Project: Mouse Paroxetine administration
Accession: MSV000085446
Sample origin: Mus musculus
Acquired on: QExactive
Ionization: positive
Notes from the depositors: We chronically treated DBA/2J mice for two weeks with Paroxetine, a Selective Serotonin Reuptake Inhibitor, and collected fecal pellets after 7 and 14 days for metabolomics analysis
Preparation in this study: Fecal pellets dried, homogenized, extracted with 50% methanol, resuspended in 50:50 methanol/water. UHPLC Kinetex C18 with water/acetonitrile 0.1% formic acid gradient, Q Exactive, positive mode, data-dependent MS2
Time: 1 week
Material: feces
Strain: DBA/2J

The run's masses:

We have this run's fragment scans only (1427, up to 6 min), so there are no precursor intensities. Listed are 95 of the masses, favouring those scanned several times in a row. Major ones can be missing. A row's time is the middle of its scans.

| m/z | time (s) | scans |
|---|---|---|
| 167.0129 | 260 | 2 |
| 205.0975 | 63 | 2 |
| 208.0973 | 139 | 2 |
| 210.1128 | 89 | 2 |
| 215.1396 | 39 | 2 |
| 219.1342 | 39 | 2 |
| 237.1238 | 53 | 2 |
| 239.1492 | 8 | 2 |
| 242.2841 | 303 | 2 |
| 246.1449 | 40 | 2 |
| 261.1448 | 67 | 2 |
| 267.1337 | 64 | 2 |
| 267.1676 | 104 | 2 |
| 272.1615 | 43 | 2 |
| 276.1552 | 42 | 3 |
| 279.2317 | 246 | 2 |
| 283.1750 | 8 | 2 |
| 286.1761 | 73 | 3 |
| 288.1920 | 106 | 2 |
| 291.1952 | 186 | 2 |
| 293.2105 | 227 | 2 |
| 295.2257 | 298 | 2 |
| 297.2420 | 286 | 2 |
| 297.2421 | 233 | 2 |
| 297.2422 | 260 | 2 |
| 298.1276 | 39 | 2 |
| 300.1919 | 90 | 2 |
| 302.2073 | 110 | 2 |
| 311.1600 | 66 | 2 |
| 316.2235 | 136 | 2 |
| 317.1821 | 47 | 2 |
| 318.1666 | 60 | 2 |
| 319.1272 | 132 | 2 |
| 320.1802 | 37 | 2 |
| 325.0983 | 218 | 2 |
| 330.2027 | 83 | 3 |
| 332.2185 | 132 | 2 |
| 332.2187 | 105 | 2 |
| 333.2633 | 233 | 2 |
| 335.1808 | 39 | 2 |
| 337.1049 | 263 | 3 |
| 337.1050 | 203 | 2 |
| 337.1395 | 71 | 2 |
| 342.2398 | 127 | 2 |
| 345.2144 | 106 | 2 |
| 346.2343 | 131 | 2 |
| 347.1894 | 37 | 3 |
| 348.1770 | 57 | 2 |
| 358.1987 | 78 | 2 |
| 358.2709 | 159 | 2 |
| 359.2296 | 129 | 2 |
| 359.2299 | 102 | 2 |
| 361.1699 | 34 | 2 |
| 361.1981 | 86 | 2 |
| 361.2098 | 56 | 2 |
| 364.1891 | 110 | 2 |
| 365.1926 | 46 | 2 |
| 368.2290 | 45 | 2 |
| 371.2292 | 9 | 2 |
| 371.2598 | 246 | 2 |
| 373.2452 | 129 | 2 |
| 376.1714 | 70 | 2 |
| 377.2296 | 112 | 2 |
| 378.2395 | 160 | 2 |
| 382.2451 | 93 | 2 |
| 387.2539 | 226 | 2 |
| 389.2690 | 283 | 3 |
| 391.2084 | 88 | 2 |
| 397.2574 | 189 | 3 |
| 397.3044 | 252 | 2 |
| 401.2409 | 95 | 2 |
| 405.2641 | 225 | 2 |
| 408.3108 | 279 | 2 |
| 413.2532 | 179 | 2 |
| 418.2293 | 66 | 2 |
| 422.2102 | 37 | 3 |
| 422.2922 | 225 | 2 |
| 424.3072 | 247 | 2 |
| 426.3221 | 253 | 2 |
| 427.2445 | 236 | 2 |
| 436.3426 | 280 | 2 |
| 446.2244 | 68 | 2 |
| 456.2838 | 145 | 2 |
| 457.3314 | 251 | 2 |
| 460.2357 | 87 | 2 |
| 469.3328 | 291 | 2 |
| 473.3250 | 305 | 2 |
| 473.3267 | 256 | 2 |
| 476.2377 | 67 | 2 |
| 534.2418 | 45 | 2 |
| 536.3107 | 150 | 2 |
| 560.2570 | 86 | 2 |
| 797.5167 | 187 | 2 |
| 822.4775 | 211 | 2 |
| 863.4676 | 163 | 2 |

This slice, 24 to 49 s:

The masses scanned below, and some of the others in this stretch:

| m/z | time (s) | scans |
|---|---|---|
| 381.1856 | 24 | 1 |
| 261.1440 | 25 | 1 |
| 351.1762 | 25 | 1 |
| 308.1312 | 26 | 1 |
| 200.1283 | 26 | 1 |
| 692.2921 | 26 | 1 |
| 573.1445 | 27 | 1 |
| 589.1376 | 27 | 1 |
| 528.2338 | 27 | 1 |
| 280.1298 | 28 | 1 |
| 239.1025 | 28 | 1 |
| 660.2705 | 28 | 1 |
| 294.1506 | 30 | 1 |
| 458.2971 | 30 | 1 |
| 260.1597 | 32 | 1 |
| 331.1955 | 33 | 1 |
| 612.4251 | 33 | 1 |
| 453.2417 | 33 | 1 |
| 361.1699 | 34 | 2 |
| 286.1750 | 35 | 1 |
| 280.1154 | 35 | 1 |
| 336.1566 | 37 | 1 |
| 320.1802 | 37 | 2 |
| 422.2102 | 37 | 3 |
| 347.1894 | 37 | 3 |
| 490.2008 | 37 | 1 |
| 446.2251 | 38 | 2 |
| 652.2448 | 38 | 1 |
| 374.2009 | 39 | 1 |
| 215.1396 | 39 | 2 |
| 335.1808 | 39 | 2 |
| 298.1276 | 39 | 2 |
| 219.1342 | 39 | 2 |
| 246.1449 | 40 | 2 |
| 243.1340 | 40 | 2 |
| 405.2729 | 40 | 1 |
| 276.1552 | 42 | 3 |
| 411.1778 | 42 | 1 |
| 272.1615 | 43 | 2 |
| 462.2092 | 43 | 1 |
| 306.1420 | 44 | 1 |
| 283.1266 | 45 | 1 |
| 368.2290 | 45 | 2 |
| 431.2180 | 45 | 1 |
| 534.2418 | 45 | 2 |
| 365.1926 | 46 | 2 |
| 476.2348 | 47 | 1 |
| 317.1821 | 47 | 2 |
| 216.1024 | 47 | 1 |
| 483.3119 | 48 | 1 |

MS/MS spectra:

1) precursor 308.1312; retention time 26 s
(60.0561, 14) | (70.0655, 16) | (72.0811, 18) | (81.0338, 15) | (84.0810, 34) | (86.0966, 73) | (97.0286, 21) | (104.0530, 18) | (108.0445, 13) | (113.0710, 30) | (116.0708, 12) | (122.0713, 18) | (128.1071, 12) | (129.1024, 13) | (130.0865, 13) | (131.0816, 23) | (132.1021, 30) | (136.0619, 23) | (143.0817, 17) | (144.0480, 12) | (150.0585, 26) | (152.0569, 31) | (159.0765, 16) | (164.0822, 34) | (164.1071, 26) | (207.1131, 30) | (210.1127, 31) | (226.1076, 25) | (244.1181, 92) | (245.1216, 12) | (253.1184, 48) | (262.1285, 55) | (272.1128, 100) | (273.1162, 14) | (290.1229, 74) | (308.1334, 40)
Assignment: By mass alone: 159.0765 C6H11N2O3+, 143.0817 C6H11N2O2+, 131.0816 C5H11N2O2+, 116.0708 C5H10NO2+, 113.0710 C5H9N2O+, 86.0966 C5H12N+, 84.0810 C5H10N+, 72.0811 C4H10N+, 70.0655 C4H8N+. Possible markers: 86.0966 (leucine or isoleucine immonium), 84.0810 (lysine or pipecolate immonium), 70.0655 (proline immonium).

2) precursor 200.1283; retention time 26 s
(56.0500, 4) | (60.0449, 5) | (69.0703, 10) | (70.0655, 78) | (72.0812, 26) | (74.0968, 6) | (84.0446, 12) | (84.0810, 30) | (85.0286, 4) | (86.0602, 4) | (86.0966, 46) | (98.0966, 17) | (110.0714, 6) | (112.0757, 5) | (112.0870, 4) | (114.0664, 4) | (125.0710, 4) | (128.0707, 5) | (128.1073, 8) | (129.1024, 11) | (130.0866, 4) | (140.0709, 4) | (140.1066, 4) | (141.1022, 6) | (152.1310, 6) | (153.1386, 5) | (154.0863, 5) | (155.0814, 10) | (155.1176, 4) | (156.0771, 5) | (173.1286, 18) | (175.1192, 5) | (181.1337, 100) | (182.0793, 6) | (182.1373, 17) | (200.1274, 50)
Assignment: Ion formula C10H18NO3+; adduct and structure open.
Peaks: 200.1274: precursor; 154.0863: C8H12NO2+; 140.1066: C8H14NO+; 140.0709: C7H10NO2+; 128.1073: C7H14NO+; 128.0707: C6H10NO2+; 112.0757: C6H10NO+; 98.0966: C6H12N+; 86.0966: C5H12N+; 86.0602: C4H8NO+; 84.0810: C5H10N+; 84.0446: C4H6NO+; 74.0968: C4H12N+; 72.0812: C4H10N+; 70.0655: C4H8N+; 69.0703: C5H9+; 60.0449: C2H6NO+

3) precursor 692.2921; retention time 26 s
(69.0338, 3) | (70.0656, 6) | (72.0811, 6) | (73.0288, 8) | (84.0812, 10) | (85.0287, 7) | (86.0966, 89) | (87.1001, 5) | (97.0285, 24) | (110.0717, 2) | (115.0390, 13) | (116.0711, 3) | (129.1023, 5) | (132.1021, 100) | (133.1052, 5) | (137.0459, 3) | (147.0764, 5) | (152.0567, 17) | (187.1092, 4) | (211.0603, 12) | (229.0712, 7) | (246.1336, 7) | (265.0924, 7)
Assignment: By mass alone: 147.0764 C5H11N2O3+, 115.0390 C5H7O3+, 86.0966 C5H12N+, 85.0287 C4H5O2+, 84.0812 C5H10N+, 73.0288 C3H5O2+, 72.0811 C4H10N+, 70.0656 C4H8N+. Possible markers: 86.0966 (leucine or isoleucine immonium).

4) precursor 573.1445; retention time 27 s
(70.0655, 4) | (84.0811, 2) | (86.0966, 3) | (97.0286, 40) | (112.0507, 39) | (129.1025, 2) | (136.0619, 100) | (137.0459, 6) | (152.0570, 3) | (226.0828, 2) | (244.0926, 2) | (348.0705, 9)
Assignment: Tentatively Nc1ccn(C2OC(CO)C(O)C2OP(=O)(O)OCC2OC(n3cnc4c(N)ncnc43)C(O)C2O)c(=O)n1 or a related isomer (C19H25N8O11P, [M+H]+). Class: Pyrimidine nucleotides.
Peaks: 137.0459: C5H5N4O+; 136.0619: C5H6N5+; 112.0507: C4H6N3O+; 97.0286: C5H5O2+; 70.0655: C4H8N+

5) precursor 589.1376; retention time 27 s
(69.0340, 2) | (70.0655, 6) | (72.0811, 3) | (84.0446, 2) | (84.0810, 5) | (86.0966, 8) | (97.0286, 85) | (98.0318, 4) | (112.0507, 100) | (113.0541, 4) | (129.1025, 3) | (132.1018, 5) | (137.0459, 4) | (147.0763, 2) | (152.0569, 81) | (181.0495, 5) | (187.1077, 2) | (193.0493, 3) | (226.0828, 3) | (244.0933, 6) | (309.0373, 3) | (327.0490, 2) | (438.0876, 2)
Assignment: Tentatively Nc1ccn(C2OC(COP(=O)(O)OC3C(CO)OC(n4cnc5c(=O)[nH]c(N)nc54)C3O)C(O)C2O)c(=O)n1 or a related isomer (C19H25N8O12P, [M+H]+). Class: Pyrimidine nucleotides.
Peaks: 152.0569: C5H6N5O+; 132.1018: C6H14NO2+; 112.0507: C4H6N3O+; 97.0286: C5H5O2+; 86.0966: C5H12N+; 84.0810: C5H10N+; 70.0655: C4H8N+
Chance of each structure for C19H25N8O12P [M+H]+: 0.16 Nc1ccn(C2OC(COP(=O)(O)OC3C(CO)OC(n4cnc5c(=O)[nH]c(N)nc54)C3O)C(O)C2O)c(=O)n1; 0.06 Nc1ccn(C2OC(CO)C(OP(=O)(O)OCC3OC(n4cnc5c(=O)[nH]c(N)nc54)C(O)C3O)C2O)c(=O)n1; 0.03 N=c1ccn(C2OC(CO)C(O)C2OP(=O)(O)OCC2OC(n3cnc4c(O)nc(=N)[nH]c43)C(O)C2O)c(O)n1; 0.75 other

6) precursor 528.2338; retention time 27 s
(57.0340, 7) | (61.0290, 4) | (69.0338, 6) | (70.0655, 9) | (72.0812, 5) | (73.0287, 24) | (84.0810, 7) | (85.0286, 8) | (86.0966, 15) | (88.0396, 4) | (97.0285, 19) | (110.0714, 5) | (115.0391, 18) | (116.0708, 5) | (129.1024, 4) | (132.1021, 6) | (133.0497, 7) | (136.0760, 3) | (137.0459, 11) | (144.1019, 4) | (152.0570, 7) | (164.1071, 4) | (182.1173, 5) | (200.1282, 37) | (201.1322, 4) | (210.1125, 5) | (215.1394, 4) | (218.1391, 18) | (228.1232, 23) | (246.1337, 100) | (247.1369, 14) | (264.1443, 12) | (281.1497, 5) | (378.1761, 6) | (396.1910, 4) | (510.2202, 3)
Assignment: By mass alone: 116.0708 C5H10NO2+, 115.0391 C5H7O3+, 86.0966 C5H12N+, 85.0286 C4H5O2+, 84.0810 C5H10N+, 73.0287 C3H5O2+, 70.0655 C4H8N+, 69.0338 C4H5O+, 57.0340 C3H5O+. Possible markers: 86.0966 (leucine or isoleucine immonium).

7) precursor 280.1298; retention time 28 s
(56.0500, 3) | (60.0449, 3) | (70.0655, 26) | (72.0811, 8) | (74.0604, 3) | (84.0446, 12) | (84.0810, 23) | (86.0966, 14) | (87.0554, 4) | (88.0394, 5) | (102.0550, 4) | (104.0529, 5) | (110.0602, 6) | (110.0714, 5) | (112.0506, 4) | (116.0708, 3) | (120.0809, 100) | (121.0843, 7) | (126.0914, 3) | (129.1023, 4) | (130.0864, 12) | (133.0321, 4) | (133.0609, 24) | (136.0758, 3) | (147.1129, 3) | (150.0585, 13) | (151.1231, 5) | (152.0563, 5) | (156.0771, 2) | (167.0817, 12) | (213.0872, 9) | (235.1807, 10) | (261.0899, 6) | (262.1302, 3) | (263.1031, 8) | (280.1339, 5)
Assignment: Tentatively Phe-Asn, NC(=O)CC(NC(=O)C(N)Cc1ccccc1)C(=O)O or a related isomer (C13H17N3O4, [M+H]+). Class: Carboxylic acids and derivatives.
Peaks: 263.1031: C13H15N2O4+; 213.0872: C9H13N2O4+; 167.0817: C8H11N2O2+; 151.1231: C9H15N2+; 133.0609: C4H9N2O3+; 130.0864: C6H12NO2+; 129.1023: C6H13N2O+; 110.0714: C5H8N3+; 110.0602: C6H8NO+; 88.0394: C3H6NO2+; 87.0554: C3H7N2O+; 86.0966: C5H12N+; 84.0810: C5H10N+; 84.0446: C4H6NO+; 72.0811: C4H10N+; 70.0655: C4H8N+

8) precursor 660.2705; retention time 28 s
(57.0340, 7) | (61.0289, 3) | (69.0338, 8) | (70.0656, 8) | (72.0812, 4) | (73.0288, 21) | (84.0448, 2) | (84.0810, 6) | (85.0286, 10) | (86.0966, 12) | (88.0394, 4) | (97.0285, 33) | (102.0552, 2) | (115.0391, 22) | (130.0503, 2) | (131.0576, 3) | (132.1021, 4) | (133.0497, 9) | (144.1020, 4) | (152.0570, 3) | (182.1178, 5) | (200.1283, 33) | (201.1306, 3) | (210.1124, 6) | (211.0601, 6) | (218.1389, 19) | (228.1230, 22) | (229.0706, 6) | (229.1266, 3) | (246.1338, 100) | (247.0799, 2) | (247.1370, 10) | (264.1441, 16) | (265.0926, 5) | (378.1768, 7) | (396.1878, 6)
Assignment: Formula candidates: C26H46NO18+, score 0.74. Under C26H46NO18+: assigned product ions: 396.1878 C16H30NO10+, 378.1768 C16H28NO9+, 265.0926 C10H17O8+, 264.1441 C11H22NO6+, 246.1338 C11H20NO5+, 229.0706 C10H13O6+, 228.1230 C11H18NO4+, 218.1389 C10H20NO4+, 211.0601 C10H11O5+, 210.1124 C11H16NO3+, 200.1283 C10H18NO3+, 182.1178 C10H16NO2+, 133.0497 C5H9O4+, 115.0391 C5H7O3+, 97.0285 C5H5O2+, 85.0286 C4H5O2+, 73.0288 C3H5O2+, 69.0338 C4H5O+, 57.0340 C3H5O+.

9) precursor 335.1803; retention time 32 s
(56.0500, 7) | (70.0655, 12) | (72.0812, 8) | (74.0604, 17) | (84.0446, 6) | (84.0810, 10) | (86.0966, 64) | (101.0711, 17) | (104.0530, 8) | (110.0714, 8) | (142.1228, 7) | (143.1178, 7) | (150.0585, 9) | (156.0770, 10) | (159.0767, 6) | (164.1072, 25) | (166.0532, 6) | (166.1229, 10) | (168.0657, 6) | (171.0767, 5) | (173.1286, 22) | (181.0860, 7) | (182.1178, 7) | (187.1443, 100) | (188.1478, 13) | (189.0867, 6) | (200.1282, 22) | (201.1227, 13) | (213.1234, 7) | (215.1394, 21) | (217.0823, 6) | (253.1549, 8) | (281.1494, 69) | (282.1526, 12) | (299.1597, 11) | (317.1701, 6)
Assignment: Formula candidates: C14H27N2O7+, score 0.47. Mass differences fit 2 H2O to 299.1597, 3 H2O to 281.1494, C6H10O5 to 173.1286. By mass alone: 171.0767 C7H11N2O3+, 159.0767 C6H11N2O3+, 101.0711 C4H9N2O+, 86.0966 C5H12N+, 84.0810 C5H10N+, 84.0446 C4H6NO+, 74.0604 C3H8NO+, 72.0812 C4H10N+, 70.0655 C4H8N+, 56.0500 C3H6N+. Possible markers: 86.0966 (leucine or isoleucine immonium).

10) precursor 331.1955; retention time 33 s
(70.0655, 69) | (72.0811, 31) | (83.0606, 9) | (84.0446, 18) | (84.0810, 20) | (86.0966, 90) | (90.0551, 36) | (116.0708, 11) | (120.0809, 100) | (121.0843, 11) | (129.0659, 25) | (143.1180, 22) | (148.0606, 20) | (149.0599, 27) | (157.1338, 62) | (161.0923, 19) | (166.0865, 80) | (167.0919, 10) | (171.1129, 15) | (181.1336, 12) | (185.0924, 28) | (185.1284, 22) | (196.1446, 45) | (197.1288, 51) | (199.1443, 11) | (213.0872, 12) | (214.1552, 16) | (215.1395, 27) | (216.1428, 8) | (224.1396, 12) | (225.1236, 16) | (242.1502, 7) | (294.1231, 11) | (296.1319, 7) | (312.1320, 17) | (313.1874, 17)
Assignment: Likely formula C14H26N4O5 ([M+H]+, ion C14H27N4O5+). A better scan would help confirm this.
Peaks: 313.1874: C14H25N4O4+; 242.1502: C11H20N3O3+; 225.1236: C11H17N2O3+; 224.1396: C11H18N3O2+; 215.1395: C10H19N2O3+; 214.1552: C10H20N3O2+; 213.0872: C9H13N2O4+; 199.1443: C10H19N2O2+; 197.1288: C10H17N2O2+; 196.1446: C10H18N3O+; 185.1284: C9H17N2O2+; 185.0924: C8H13N2O3+; 181.1336: C10H17N2O+; 171.1129: C8H15N2O2+; 166.0865: C9H12NO2+; 161.0923: C6H13N2O3+; 157.1338: C8H17N2O+; 149.0599: C9H9O2+; 148.0606: C5H10NO4+; 143.1180: C7H15N2O+; 129.0659: C5H9N2O2+; 116.0708: C5H10NO2+; 90.0551: C3H8NO2+; 86.0966: C5H12N+; 84.0810: C5H10N+; 84.0446: C4H6NO+; 83.0606: C4H7N2+; 72.0811: C4H10N+; 70.0655: C4H8N+

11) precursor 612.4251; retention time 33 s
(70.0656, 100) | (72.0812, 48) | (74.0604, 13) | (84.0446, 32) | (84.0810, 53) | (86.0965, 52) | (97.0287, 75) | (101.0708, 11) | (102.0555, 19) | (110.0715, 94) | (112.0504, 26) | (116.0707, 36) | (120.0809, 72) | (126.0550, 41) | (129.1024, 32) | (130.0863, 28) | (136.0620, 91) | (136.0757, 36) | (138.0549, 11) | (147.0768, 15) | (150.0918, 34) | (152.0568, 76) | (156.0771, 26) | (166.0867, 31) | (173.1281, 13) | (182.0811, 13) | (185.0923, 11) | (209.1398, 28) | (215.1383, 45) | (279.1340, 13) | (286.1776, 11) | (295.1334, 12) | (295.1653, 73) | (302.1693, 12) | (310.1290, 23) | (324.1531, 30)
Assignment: By mass alone: 150.0918 C9H12NO+, 116.0707 C5H10NO2+, 112.0504 C4H6N3O+, 102.0555 C4H8NO2+, 101.0708 C4H9N2O+, 86.0965 C5H12N+, 84.0810 C5H10N+, 84.0446 C4H6NO+, 74.0604 C3H8NO+, 72.0812 C4H10N+, 70.0656 C4H8N+. Possible markers: 86.0965 (leucine or isoleucine immonium), 84.0810 (lysine or pipecolate immonium), 84.0446 (glutamate or glutamine fragment).

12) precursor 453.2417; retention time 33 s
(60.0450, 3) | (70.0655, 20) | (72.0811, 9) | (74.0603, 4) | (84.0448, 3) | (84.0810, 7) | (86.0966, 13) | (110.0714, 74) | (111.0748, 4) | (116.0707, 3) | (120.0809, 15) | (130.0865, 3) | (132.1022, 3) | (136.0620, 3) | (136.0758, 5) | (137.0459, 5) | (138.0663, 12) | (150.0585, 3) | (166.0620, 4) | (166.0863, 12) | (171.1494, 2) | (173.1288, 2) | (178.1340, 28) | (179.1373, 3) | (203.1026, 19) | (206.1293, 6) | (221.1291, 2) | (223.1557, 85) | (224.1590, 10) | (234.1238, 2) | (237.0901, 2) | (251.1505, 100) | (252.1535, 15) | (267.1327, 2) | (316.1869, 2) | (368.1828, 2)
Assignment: By mass alone: 86.0966 C5H12N+, 84.0810 C5H10N+, 72.0811 C4H10N+, 70.0655 C4H8N+. Possible markers: 70.0655 (proline immonium).

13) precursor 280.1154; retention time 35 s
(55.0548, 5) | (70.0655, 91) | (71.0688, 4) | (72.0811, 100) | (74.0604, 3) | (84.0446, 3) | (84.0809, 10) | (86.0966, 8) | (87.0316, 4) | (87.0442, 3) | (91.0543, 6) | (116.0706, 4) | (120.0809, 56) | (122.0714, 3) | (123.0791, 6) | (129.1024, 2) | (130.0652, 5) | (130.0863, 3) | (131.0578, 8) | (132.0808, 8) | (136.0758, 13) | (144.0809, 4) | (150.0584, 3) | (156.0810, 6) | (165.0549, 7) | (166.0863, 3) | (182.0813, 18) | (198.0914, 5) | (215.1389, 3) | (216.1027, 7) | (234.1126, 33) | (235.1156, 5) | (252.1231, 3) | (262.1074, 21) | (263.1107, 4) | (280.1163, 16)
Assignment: Formula candidates: C12H19NNaO5+, score 0.14. By mass alone: 156.0810 C11H10N+, 130.0652 C9H8N+, 91.0543 C7H7+, 86.0966 C5H12N+, 84.0809 C5H10N+, 72.0811 C4H10N+, 70.0655 C4H8N+. Possible markers: 70.0655 (proline immonium).

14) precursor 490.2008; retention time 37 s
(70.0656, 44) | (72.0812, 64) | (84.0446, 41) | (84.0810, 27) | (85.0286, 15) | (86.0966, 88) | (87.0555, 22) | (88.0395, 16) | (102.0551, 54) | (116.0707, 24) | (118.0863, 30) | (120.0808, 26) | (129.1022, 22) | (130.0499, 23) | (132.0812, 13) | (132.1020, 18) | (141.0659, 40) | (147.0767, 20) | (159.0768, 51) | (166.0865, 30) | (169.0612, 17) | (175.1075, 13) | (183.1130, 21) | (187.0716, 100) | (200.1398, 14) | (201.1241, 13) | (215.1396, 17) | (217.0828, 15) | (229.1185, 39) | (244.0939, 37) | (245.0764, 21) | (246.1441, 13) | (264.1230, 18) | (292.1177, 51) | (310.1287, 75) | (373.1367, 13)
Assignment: By mass alone: 147.0767 C5H11N2O3+, 141.0659 C6H9N2O2+, 132.0812 C9H10N+, 130.0499 C5H8NO3+, 118.0863 C5H12NO2+, 116.0707 C5H10NO2+, 102.0551 C4H8NO2+, 88.0395 C3H6NO2+, 87.0555 C3H7N2O+, 86.0966 C5H12N+, 85.0286 C4H5O2+, 84.0810 C5H10N+, 84.0446 C4H6NO+, 72.0812 C4H10N+, 70.0656 C4H8N+. Possible markers: 86.0966 (leucine or isoleucine immonium), 84.0810 (lysine or pipecolate immonium), 84.0446 (glutamate or glutamine fragment).

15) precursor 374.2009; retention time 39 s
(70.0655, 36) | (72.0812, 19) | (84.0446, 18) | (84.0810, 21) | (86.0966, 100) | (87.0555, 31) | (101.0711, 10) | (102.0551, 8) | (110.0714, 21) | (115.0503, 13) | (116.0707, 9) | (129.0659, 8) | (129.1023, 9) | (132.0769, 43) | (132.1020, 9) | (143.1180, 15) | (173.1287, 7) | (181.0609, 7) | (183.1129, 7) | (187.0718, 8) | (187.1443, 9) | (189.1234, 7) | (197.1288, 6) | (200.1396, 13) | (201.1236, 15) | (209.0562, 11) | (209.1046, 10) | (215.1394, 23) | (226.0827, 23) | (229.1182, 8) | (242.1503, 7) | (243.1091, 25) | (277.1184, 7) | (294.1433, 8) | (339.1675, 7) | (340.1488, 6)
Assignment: By mass alone: 129.0659 C5H9N2O2+, 116.0707 C5H10NO2+, 115.0503 C4H7N2O2+, 102.0551 C4H8NO2+, 101.0711 C4H9N2O+, 87.0555 C3H7N2O+, 86.0966 C5H12N+, 84.0810 C5H10N+, 84.0446 C4H6NO+, 72.0812 C4H10N+, 70.0655 C4H8N+. Possible markers: 84.0810 (lysine or pipecolate immonium), 84.0446 (glutamate or glutamine fragment), 70.0655 (proline immonium).

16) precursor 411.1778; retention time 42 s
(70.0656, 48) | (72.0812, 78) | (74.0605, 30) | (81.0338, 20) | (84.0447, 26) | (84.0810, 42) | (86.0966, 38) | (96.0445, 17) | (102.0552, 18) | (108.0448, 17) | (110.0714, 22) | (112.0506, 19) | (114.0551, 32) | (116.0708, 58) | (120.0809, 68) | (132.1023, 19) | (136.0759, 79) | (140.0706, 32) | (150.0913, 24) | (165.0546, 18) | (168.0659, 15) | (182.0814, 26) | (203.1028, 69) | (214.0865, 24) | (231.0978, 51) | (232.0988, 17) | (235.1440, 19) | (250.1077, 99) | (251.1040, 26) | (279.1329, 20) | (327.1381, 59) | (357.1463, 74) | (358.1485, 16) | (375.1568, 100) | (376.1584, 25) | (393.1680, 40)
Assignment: Likely formula C19H26N2O8 ([M+H]+, ion C19H27N2O8+).
Peaks: 393.1680: C19H25N2O7+; 375.1568: C19H23N2O6+; 357.1463: C19H21N2O5+; 279.1329: C14H19N2O4+; 251.1040: C12H15N2O4+; 250.1077: C13H16NO4+; 235.1440: C13H19N2O2+; 231.0978: C9H15N2O5+; 214.0865: C13H12NO2+; 203.1028: C8H15N2O4+; 182.0814: C9H12NO3+; 168.0659: C8H10NO3+; 165.0546: C9H9O3+; 150.0913: C9H12NO+; 140.0706: C7H10NO2+; 136.0759: C8H10NO+; 132.1023: C6H14NO2+; 116.0708: C5H10NO2+; 114.0551: C5H8NO2+; 108.0448: C6H6NO+; 102.0552: C4H8NO2+; 96.0445: C5H6NO+; 86.0966: C5H12N+; 84.0810: C5H10N+; 84.0447: C4H6NO+; 81.0338: C5H5O+; 74.0605: C3H8NO+; 72.0812: C4H10N+; 70.0656: C4H8N+
Chance of each structure for C19H26N2O8 [M+H]+: 0.17 O=C(O)C1CCCN1C(=O)C(Cc1ccc(O)cc1)NCC1(O)OCC(O)C1O (in silico); 0.83 other

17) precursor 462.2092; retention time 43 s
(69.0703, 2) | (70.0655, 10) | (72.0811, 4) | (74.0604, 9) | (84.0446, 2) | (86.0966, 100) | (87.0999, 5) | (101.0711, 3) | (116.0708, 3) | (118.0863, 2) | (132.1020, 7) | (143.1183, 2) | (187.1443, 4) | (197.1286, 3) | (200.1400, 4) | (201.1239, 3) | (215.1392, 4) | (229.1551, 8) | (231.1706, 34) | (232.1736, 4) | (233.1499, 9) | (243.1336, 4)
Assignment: Formula candidates: C19H32N3O10+, score 0.30. By mass alone: 86.0966 C5H12N+, 74.0604 C3H8NO+, 70.0655 C4H8N+. Possible markers: 86.0966 (leucine or isoleucine immonium).

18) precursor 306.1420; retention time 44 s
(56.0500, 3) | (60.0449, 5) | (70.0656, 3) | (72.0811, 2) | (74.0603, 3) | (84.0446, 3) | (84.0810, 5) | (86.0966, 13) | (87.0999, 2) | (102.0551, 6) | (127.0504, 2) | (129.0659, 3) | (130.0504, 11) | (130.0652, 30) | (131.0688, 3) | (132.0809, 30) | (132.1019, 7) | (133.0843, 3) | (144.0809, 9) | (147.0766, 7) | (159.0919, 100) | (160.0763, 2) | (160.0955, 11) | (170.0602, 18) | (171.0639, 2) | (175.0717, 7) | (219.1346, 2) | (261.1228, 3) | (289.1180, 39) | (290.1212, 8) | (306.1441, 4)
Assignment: Formula candidates: C13H21N3NaO4+, score 0.56. If right, neutral C13H21N3O4, [M+Na]+. Under C13H21N3NaO4+: fragments: 289.1180 C13H18N2NaO4+, 175.0717 C6H11N2O4+, 170.0602 C11H8NO+, 159.0919 C10H11N2+, 147.0766 C5H11N2O3+, 144.0809 C10H10N+, 132.1019 C6H14NO2+, 132.0809 C9H10N+, 130.0652 C9H8N+, 130.0504 C5H8NO3+, 102.0551 C4H8NO2+, 86.0966 C5H12N+, 84.0810 C5H10N+, 60.0449 C2H6NO+.

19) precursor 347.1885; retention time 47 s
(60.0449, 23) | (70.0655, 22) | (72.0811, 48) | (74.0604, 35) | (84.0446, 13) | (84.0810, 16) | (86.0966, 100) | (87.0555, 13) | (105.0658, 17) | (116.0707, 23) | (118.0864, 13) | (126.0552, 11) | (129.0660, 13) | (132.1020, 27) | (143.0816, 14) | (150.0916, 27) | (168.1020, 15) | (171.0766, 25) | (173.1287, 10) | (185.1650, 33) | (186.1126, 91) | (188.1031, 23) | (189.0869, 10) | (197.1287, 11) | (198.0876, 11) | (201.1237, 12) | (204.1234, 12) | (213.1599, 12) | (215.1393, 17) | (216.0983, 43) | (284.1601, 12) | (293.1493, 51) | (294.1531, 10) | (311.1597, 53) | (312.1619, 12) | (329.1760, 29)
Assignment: By mass alone: 143.0816 C6H11N2O2+, 129.0660 C5H9N2O2+, 118.0864 C5H12NO2+, 116.0707 C5H10NO2+, 105.0658 C3H9N2O2+, 87.0555 C3H7N2O+, 86.0966 C5H12N+, 84.0810 C5H10N+, 84.0446 C4H6NO+, 74.0604 C3H8NO+, 72.0811 C4H10N+, 70.0655 C4H8N+, 60.0449 C2H6NO+. Possible markers: 86.0966 (leucine or isoleucine immonium), 84.0810 (lysine or pipecolate immonium), 70.0655 (proline immonium).

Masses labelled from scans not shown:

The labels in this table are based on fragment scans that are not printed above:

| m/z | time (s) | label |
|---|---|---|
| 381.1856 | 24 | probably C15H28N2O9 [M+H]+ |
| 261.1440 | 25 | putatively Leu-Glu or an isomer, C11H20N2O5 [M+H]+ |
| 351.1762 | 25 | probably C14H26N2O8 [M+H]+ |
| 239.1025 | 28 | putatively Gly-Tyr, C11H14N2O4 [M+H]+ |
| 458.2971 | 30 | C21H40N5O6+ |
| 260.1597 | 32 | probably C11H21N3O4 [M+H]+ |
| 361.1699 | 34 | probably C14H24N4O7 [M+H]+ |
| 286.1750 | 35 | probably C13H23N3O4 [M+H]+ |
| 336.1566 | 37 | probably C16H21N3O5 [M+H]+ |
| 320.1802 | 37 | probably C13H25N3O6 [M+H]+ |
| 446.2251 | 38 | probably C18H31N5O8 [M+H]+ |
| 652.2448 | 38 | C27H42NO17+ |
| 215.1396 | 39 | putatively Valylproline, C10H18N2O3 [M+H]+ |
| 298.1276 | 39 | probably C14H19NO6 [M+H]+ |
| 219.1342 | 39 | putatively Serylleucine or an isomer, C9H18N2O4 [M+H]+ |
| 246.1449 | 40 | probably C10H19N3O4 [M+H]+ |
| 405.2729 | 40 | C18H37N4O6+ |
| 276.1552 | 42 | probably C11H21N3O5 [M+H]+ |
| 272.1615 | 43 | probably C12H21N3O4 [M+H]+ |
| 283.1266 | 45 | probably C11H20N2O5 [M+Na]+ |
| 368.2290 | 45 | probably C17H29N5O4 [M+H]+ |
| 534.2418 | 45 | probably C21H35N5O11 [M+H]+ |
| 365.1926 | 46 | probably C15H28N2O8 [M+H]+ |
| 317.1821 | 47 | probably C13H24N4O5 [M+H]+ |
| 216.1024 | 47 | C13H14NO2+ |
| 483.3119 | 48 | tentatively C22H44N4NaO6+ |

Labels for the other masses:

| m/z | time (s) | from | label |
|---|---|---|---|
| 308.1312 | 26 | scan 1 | no label |
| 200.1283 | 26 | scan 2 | C10H18NO3+ |
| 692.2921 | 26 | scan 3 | no label |
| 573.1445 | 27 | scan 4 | tentatively Nc1ccn(C2OC(CO)C(O)C2OP(=O)(O)OCC2OC(n3cnc4c(N)ncnc43)C(O)C2O)c(=O)n1 or an isomer, C19H25N8O11P [M+H]+ |
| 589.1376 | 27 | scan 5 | tentatively Nc1ccn(C2OC(COP(=O)(O)OC3C(CO)OC(n4cnc5c(=O)[nH]c(N)nc54)C3O)C(O)C2O)c(=O)n1 or an isomer, C19H25N8O12P [M+H]+ |
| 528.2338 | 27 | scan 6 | no label |
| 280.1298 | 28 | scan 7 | tentatively Phe-Asn or an isomer, C13H17N3O4 [M+H]+ |
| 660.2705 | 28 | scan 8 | no label |
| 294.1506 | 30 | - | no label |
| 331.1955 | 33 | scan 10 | probably C14H26N4O5 [M+H]+ |
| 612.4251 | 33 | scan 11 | no label |
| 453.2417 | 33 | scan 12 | no label |
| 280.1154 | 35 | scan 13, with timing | probably [M+H-H2O]+ of the molecule that gives 298.1276 (C14H19NO6) |
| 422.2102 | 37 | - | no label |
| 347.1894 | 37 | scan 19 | no label |
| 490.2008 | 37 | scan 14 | no label |
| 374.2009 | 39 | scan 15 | no label |
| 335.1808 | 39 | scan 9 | no label |
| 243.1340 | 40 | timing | probably [M+H-H2O]+ of the molecule that gives 283.1266 (C11H20N2O5) |
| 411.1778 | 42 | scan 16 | probably C19H26N2O8 [M+H]+ |
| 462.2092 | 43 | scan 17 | no label |
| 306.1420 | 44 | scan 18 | no label |
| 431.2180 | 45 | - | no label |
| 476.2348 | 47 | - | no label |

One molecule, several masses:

- At 39 s, 2 masses probably come from one molecule, C14H19NO6: 298.1276 [M+H]+ and 280.1154 [M+H-H2O]+.
- At 45 s, 2 masses probably come from one molecule, C11H20N2O5: 283.1266 [M+Na]+ and 243.1340 [M+H-H2O]+.